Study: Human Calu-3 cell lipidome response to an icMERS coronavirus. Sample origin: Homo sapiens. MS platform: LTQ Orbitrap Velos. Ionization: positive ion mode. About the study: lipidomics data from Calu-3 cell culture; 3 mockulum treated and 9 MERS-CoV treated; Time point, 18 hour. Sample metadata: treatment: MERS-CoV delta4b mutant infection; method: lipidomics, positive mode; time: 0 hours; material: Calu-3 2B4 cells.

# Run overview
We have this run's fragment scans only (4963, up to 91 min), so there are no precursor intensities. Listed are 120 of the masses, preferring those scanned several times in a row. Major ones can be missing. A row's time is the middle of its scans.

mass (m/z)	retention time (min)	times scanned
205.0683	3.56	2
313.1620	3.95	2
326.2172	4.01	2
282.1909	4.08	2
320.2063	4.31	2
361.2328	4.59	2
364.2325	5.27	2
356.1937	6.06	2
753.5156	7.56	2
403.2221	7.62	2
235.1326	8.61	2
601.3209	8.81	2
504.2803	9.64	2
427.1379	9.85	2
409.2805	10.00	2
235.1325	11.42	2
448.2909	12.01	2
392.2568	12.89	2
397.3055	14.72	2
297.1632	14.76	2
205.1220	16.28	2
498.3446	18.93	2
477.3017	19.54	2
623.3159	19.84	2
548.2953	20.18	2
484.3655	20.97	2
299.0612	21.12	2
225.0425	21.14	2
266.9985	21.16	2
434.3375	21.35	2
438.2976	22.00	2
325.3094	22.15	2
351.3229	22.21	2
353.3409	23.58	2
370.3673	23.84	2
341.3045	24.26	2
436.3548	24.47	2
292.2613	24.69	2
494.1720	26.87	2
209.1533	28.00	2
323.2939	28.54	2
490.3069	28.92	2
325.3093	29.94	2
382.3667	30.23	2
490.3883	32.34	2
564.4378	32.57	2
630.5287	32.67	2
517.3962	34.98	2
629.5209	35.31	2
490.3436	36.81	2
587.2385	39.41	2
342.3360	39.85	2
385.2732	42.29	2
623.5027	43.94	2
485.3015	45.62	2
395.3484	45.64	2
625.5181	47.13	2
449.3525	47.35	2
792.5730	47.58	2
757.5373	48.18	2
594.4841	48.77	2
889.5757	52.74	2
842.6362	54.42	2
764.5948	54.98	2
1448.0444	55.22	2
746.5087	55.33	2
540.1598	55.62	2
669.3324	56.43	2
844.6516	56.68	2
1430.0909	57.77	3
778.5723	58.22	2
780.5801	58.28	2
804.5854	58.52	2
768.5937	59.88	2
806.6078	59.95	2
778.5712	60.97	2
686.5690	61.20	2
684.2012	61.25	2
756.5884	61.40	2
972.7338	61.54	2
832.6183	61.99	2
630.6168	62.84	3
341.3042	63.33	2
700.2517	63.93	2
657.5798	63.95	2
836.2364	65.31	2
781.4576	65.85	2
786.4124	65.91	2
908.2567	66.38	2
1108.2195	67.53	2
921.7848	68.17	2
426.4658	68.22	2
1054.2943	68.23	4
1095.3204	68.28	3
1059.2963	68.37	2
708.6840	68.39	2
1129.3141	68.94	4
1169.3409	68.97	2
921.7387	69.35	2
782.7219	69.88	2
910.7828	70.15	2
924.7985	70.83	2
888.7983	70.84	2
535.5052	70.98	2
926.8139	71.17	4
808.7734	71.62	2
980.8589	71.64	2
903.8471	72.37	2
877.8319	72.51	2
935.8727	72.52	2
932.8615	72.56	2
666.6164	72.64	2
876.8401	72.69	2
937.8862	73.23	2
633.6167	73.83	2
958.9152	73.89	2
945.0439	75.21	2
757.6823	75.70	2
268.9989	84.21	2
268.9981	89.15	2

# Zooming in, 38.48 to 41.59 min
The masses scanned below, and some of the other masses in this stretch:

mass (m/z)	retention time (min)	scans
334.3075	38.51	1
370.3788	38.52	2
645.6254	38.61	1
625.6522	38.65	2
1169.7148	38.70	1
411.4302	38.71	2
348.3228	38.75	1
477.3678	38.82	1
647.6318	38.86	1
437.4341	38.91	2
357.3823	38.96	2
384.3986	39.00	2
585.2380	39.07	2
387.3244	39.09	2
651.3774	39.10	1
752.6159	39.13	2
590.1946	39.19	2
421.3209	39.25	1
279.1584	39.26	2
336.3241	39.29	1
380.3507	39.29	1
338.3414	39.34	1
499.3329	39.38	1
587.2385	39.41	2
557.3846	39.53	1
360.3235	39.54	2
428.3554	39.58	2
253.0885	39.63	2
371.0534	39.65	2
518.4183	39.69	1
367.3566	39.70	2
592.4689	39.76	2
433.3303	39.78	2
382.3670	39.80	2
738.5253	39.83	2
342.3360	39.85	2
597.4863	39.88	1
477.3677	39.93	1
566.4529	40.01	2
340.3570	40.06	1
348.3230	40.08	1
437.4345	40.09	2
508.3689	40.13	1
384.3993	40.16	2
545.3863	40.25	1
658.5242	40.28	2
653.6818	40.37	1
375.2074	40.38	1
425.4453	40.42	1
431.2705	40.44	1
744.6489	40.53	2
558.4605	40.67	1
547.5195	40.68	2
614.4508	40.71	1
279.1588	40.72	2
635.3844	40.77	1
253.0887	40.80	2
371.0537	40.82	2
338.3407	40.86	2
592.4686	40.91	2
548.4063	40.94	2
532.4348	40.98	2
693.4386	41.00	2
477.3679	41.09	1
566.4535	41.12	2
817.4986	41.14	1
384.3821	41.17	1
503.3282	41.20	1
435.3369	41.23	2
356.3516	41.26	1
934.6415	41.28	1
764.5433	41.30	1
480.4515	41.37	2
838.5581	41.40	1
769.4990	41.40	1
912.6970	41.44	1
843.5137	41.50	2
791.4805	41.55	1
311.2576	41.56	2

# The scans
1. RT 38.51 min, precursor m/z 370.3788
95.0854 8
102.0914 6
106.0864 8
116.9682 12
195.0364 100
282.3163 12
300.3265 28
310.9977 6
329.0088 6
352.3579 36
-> By mass alone: 106.0864 C4H12NO2+, 102.0914 C5H12NO+, 95.0854 C7H11+.

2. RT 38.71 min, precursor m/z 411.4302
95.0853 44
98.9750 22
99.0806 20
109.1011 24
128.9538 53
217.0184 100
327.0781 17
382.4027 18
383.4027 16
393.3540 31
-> By mass alone: 109.1011 C8H13+, 99.0806 C6H11O+, 95.0853 C7H11+.

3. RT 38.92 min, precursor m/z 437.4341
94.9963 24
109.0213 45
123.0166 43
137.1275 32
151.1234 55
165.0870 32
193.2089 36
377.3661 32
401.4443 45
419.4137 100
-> Composition C29H57O2+; not identified further. This scan alone may not settle the call. Much of the strong signal is not assigned to this ion.

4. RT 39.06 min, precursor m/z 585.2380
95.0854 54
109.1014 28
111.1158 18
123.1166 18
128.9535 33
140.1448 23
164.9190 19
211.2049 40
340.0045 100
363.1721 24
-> By mass alone: 123.1166 C9H15+, 109.1014 C8H13+, 95.0854 C7H11+.

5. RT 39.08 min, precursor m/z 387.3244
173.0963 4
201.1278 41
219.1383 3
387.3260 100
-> Ion formula probably C26H43O2+. Estimated probability 0.64.
Assigned peaks:
  387.3260 C26H43O2+ (precursor)
  219.1383 C14H19O2+ loss of C12H24
  201.1278 C14H17O+ loss of C12H26O
  173.0963 C12H13O+

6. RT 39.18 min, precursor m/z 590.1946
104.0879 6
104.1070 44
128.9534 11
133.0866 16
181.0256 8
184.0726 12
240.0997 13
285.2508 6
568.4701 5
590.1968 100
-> By mass alone: 133.0866 C6H13O3+, 104.1070 C5H14NO+. Commonly read as 133.0866 (polyethylene glycol unit), 104.1070 (choline), though other structures fit.

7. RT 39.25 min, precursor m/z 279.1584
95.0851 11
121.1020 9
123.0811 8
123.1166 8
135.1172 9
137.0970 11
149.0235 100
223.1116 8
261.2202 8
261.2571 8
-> Likely formula C16H22O4 ([M+H]+, ion C16H23O4+). Estimated probability 0.93. Likely class: Benzene and substituted derivatives.
Assigned peaks:
  149.0235 C8H5O3+ loss of C8H18O
  137.0970 C9H13O+ loss of C7H10O3
  135.1172 C10H15+ loss of C6H8O4
  123.1166 C9H15+ loss of C7H8O4
  123.0811 C8H11O+ loss of C8H12O3
  121.1020 C9H13+ loss of C7H10O4
  95.0851 C7H11+ loss of C9H12O4

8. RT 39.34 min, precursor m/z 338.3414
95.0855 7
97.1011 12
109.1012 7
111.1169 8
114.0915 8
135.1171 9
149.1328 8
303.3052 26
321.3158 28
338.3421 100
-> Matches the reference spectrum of FA 22:1 amide: C22H43NO, ion [M+H]+. Class: fatty acid amide.
Assigned peaks:
  338.3421 C22H44NO+ (precursor)
  321.3158 C22H41O+ loss of NH3
  303.3052 C22H39+ loss of H2O + NH3
  149.1328 C11H17+
  135.1171 C10H15+
  114.0915 C6H12NO+
  111.1169 C8H15+
  109.1012 C8H13+
  97.1011 C7H13+

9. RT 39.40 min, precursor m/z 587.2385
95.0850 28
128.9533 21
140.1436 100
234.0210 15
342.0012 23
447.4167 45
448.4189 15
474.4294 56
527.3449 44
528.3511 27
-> By mass alone: 140.1436 C9H18N+, 95.0850 C7H11+.

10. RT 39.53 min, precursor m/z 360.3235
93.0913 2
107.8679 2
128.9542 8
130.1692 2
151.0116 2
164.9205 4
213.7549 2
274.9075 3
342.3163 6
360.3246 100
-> Composition C22H43NNaO+; not identified further. Another ion of the same compound would help confirm this.

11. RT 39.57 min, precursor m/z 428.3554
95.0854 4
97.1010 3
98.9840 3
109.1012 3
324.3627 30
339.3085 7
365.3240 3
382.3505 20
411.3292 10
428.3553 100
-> Likely formula C25H49NO2S ([M+H]+, ion C25H50NO2S+). Estimated probability 0.96.
Assigned peaks:
  428.3553 C25H50NO2S+ (precursor)
  411.3292 C25H47O2S+ loss of NH3
  382.3505 C24H48NS+ loss of CH2O2
  365.3240 C24H45S+ loss of CH5NO2
  339.3085 C22H43S+ loss of C3H7NO2
  324.3627 C22H46N+ loss of C3H4O2S
  109.1012 C8H13+
  97.1010 C7H13+
  95.0854 C7H11+

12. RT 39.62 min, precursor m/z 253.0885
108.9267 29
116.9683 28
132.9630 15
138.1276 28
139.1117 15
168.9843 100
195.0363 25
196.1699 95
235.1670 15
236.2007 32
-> No confident match or formula.

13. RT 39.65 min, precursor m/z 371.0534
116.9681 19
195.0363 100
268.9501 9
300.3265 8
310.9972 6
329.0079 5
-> Reads as metal adduct ion. Estimated probability 0.78.

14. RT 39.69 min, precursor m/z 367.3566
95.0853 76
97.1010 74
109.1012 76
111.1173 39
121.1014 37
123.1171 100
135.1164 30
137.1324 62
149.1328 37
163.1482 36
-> Likely formula C24H46O2 ([M+H]+, ion C24H47O2+). Estimated probability 0.90.
Assigned peaks:
  163.1482 C12H19+
  149.1328 C11H17+
  137.1324 C10H17+
  135.1164 C10H15+
  123.1171 C9H15+
  121.1014 C9H13+
  111.1173 C8H15+
  109.1012 C8H13+
  97.1010 C7H13+
  95.0853 C7H11+

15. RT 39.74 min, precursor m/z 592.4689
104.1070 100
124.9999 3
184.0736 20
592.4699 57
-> Lipid LPC O-24:1 (C32H66NO6P, [M+H]+); chains and positions are not fixed. Estimated probability 0.94.
Assigned peaks:
  592.4699 C32H67NO6P+ (precursor)
  184.0736 C5H15NO4P+
  104.1070 C5H14NO+

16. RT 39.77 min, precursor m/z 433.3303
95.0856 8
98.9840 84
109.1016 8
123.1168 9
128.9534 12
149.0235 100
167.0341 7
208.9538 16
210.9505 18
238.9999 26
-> Ion formula probably C27H45O4+.

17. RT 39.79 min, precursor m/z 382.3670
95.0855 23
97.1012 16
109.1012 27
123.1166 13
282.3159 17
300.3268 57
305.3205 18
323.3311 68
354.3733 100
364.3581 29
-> Formula only (level 4): C24H47NO2, [M+H]+.
Assigned peaks:
  364.3581 C24H46NO+ loss of H2O
  354.3733 C23H48NO+ loss of CO
  323.3311 C22H43O+ loss of C2H5NO
  305.3205 C22H41+ loss of C2H7NO2
  300.3268 C19H42NO+ loss of C5H6O
  282.3159 C19H40N+ loss of C5H8O2
  123.1166 C9H15+
  109.1012 C8H13+
  97.1012 C7H13+
  95.0855 C7H11+

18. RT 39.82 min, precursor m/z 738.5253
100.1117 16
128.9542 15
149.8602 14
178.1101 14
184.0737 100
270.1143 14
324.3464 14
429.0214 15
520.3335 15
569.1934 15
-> Ion formula probably C38H77NO10P+.

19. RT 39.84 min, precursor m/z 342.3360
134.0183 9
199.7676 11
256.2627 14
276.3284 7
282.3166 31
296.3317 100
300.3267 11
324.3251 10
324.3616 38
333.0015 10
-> Likely formula C21H43NO2 ([M+H]+, ion C21H44NO2+). Estimated probability 0.94. Likely class: Carboxylic acids and derivatives.
Assigned peaks:
  324.3251 C21H42NO+ loss of H2O
  300.3267 C19H42NO+ loss of C2H2O
  296.3317 C20H42N+ loss of CH2O2
  282.3166 C19H40N+ loss of C2H4O2
  256.2627 C16H34NO+ loss of C5H10O
Possible structures for C21H43NO2 [M+H]+ (probability):
  CCCCCCCCCCCCCCCNC(CC(C)C)C(=O)O, p=0.22
  CCCCCCCCCCCCCCCNC(C(=O)O)C(C)CC, p=0.17
  other, p=0.61

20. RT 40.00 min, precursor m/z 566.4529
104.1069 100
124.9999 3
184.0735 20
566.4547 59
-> Composition C30H65NO6P+; not identified further. Estimated probability 1.00. Likely class: Glycerophospholipids.
Assigned peaks:
  566.4547 C30H65NO6P+ (precursor)
  184.0735 C5H15NO4P+
  104.1069 C5H14NO+

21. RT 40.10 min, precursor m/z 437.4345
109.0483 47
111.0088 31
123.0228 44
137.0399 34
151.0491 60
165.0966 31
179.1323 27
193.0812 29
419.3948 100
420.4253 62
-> Composition C29H57O2+; not identified further. This scan alone may not settle the call. Much of the strong signal is not assigned to this ion.

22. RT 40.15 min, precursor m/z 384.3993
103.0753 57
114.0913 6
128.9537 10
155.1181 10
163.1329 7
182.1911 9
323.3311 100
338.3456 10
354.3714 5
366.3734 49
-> By mass alone: 163.1329 C8H19O3+, 155.1181 C8H15N2O+.

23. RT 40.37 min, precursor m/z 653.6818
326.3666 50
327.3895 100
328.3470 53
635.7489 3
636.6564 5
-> Ion formula probably C42H87N2O2+. The selected precursor is its M+2 isotope peak.

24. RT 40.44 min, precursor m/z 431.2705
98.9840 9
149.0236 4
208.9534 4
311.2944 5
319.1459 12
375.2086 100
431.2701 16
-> Losses from the precursor: C4H8 to 375.2086. Tentative formulas, best first: C26H40O3P+ 0.10.

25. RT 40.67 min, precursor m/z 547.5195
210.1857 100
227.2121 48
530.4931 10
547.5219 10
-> Precursor ion composition C35H67N2O2+; no structure assigned.
Assigned peaks:
  547.5219 C35H67N2O2+ (precursor)
  530.4931 C35H64NO2+ loss of NH3
  227.2121 C13H27N2O+
  210.1857 C13H24NO+

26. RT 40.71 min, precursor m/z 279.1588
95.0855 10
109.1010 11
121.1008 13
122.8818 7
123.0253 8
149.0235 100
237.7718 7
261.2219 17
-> Likely formula C16H22O4 ([M+H]+, ion C16H23O4+). Estimated probability 0.95. Likely class: Benzene and substituted derivatives.
Assigned peaks:
  149.0235 C8H5O3+ loss of C8H18O
  121.1008 C9H13+ loss of C7H10O4
  109.1010 C8H13+ loss of C8H10O4
  95.0855 C7H11+ loss of C9H12O4

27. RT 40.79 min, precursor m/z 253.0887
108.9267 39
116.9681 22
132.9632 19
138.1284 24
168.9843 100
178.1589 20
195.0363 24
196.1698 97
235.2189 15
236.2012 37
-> No annotation.

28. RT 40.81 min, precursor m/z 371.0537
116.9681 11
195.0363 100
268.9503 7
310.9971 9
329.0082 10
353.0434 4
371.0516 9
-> Reads as metal adduct ion. Estimated probability 0.78.

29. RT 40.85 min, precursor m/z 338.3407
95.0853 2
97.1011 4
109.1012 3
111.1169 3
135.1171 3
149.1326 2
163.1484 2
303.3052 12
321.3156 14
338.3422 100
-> Lipid FA 22:1 amide (C22H43NO, [M+H]+), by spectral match. The chain is known only by its carbons and double bonds. Belongs to fatty acid amide.
Assigned peaks:
  338.3422 C22H44NO+ (precursor)
  321.3156 C22H41O+ loss of NH3
  303.3052 C22H39+ loss of H2O + NH3
  163.1484 C12H19+
  149.1326 C11H17+
  135.1171 C10H15+
  111.1169 C8H15+
  109.1012 C8H13+
  97.1011 C7H13+

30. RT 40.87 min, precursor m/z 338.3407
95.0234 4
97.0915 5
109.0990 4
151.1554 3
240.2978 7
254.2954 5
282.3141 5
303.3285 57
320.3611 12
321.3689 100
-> Composition C22H44NO+; not identified further. This scan alone may not settle the call. Much of the strong signal is not assigned to this ion.

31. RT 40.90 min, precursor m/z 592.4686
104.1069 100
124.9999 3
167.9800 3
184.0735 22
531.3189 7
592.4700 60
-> Likely formula C32H66NO6P ([M+H]+, ion C32H67NO6P+). Estimated probability 0.98. Likely class: Glycerophospholipids.
Assigned peaks:
  592.4700 C32H67NO6P+ (precursor)
  184.0735 C5H15NO4P+
  104.1069 C5H14NO+

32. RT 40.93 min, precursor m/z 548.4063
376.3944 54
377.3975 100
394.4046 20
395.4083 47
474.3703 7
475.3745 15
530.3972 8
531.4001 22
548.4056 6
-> Ion formula probably C29H59NO6P+.

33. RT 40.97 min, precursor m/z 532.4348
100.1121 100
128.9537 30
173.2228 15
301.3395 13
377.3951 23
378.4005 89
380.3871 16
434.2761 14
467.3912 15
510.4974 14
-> By mass alone: 100.1121 C6H14N+.

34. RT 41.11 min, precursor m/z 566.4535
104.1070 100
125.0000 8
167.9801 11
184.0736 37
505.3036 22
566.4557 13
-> Likely formula C30H64NO6P ([M+H]+, ion C30H65NO6P+). Estimated probability 0.97. Likely class: Glycerophospholipids.
Assigned peaks:
  566.4557 C30H65NO6P+ (precursor)
  184.0736 C5H15NO4P+
  125.0000 C2H6O4P+
  104.1070 C5H14NO+

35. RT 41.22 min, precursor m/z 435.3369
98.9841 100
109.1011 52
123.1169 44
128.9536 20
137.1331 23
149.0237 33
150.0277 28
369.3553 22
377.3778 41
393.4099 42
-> By mass alone: 137.1331 C10H17+, 123.1169 C9H15+, 109.1011 C8H13+.

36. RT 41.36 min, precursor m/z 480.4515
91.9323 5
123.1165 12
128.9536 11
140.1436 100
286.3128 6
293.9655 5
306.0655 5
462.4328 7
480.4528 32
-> By mass alone: 140.1436 C9H18N+, 123.1165 C9H15+. Tentative formulas, best first: C29H58N3O2+ 0.12.

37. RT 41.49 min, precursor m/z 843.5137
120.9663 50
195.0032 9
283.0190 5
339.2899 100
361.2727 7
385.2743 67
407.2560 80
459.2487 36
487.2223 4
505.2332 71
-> Ion formula probably C46H77NaO10P+.
Assigned peaks:
  459.2487 C21H41NaO7P+
  385.2743 C25H37O3+
  339.2899 C21H39O3+
  283.0190 C6H13NaO9P+
  195.0032 C3H9NaO6P+

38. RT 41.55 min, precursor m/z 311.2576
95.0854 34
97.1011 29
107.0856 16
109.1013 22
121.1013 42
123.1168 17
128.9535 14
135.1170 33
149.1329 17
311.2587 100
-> Composition C19H35O3+; not identified further. Estimated probability 1.00.
Assigned peaks:
  311.2587 C19H35O3+ (precursor)
  149.1329 C11H17+ loss of C8H18O3
  135.1170 C10H15+ loss of C9H20O3
  123.1168 C9H15+ loss of C10H20O3
  121.1013 C9H13+ loss of C10H22O3
  109.1013 C8H13+
  107.0856 C8H11+
  97.1011 C7H13+
  95.0854 C7H11+

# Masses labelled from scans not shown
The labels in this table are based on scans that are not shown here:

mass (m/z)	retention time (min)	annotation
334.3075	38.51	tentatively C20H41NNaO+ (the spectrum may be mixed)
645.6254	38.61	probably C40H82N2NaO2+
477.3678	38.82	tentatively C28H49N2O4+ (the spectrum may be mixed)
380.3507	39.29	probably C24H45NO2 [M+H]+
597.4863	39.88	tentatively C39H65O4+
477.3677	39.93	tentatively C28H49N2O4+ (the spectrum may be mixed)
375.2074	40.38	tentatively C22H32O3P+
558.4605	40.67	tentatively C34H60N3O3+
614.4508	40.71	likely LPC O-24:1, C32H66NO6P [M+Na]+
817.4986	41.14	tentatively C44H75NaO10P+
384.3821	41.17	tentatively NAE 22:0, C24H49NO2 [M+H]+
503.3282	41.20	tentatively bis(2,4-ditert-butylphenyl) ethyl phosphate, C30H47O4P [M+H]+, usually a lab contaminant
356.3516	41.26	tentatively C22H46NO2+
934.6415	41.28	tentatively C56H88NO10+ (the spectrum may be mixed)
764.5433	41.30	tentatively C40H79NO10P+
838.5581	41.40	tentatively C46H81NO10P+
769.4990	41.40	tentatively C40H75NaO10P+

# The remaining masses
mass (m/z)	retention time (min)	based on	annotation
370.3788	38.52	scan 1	no label
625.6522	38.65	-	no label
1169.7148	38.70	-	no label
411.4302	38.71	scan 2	no label
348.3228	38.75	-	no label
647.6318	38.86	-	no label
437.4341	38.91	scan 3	probably C29H57O2+ (the spectrum may be mixed)
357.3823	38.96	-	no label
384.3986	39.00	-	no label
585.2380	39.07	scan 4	no label
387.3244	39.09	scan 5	tentatively C26H43O2+
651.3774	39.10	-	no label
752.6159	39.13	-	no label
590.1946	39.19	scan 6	no label
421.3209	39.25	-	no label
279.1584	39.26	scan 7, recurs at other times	probably C16H22O4 [M+H]+ (perhaps background, or a peak's tail)
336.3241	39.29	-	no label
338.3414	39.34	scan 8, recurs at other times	putatively FA 22:1 amide, C22H43NO [M+H]+, usually a lab contaminant (perhaps background, or a peak's tail)
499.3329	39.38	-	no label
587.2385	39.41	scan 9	no label
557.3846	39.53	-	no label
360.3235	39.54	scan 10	probably C22H43NNaO+
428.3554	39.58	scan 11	probably C25H49NO2S [M+H]+
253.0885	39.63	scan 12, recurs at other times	no label (perhaps background, or a peak's tail)
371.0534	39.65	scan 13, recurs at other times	probably a metal adduct ion (perhaps background, or a peak's tail)
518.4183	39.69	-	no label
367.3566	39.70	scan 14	probably C24H46O2 [M+H]+
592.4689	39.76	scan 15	LPC O-24:1, C32H66NO6P [M+H]+
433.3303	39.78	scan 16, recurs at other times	tentatively C27H45O4+ (perhaps background, or a peak's tail)
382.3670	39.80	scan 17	probably C24H47NO2 [M+H]+
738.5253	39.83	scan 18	tentatively C38H77NO10P+
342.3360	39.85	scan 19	probably C21H43NO2 [M+H]+
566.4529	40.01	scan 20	C30H65NO6P+
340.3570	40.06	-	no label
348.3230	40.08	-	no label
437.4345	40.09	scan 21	probably C29H57O2+ (the spectrum may be mixed)
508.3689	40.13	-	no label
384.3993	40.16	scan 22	no label
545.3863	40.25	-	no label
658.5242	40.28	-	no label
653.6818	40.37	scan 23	perhaps an isotope peak of C42H87N2O2+
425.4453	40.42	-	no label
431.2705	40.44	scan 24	no label
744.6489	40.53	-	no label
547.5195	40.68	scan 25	C35H67N2O2+
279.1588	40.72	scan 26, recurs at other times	probably C16H22O4 [M+H]+ (perhaps background, or a peak's tail)
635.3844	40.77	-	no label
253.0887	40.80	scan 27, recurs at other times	no label (perhaps background, or a peak's tail)
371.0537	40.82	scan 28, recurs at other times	probably a metal adduct ion (perhaps background, or a peak's tail)
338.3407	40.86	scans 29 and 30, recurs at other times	putatively FA 22:1 amide, C22H43NO [M+H]+, usually a lab contaminant (perhaps background, or a peak's tail)
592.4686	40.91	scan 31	probably C32H66NO6P [M+H]+
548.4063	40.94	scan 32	tentatively C29H59NO6P+
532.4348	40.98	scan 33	no label
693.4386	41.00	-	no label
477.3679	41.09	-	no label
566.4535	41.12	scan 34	probably C30H64NO6P [M+H]+
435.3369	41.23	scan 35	no label
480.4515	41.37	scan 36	no label
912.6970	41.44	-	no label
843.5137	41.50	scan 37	tentatively C46H77NaO10P+
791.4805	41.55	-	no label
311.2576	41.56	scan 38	C19H35O3+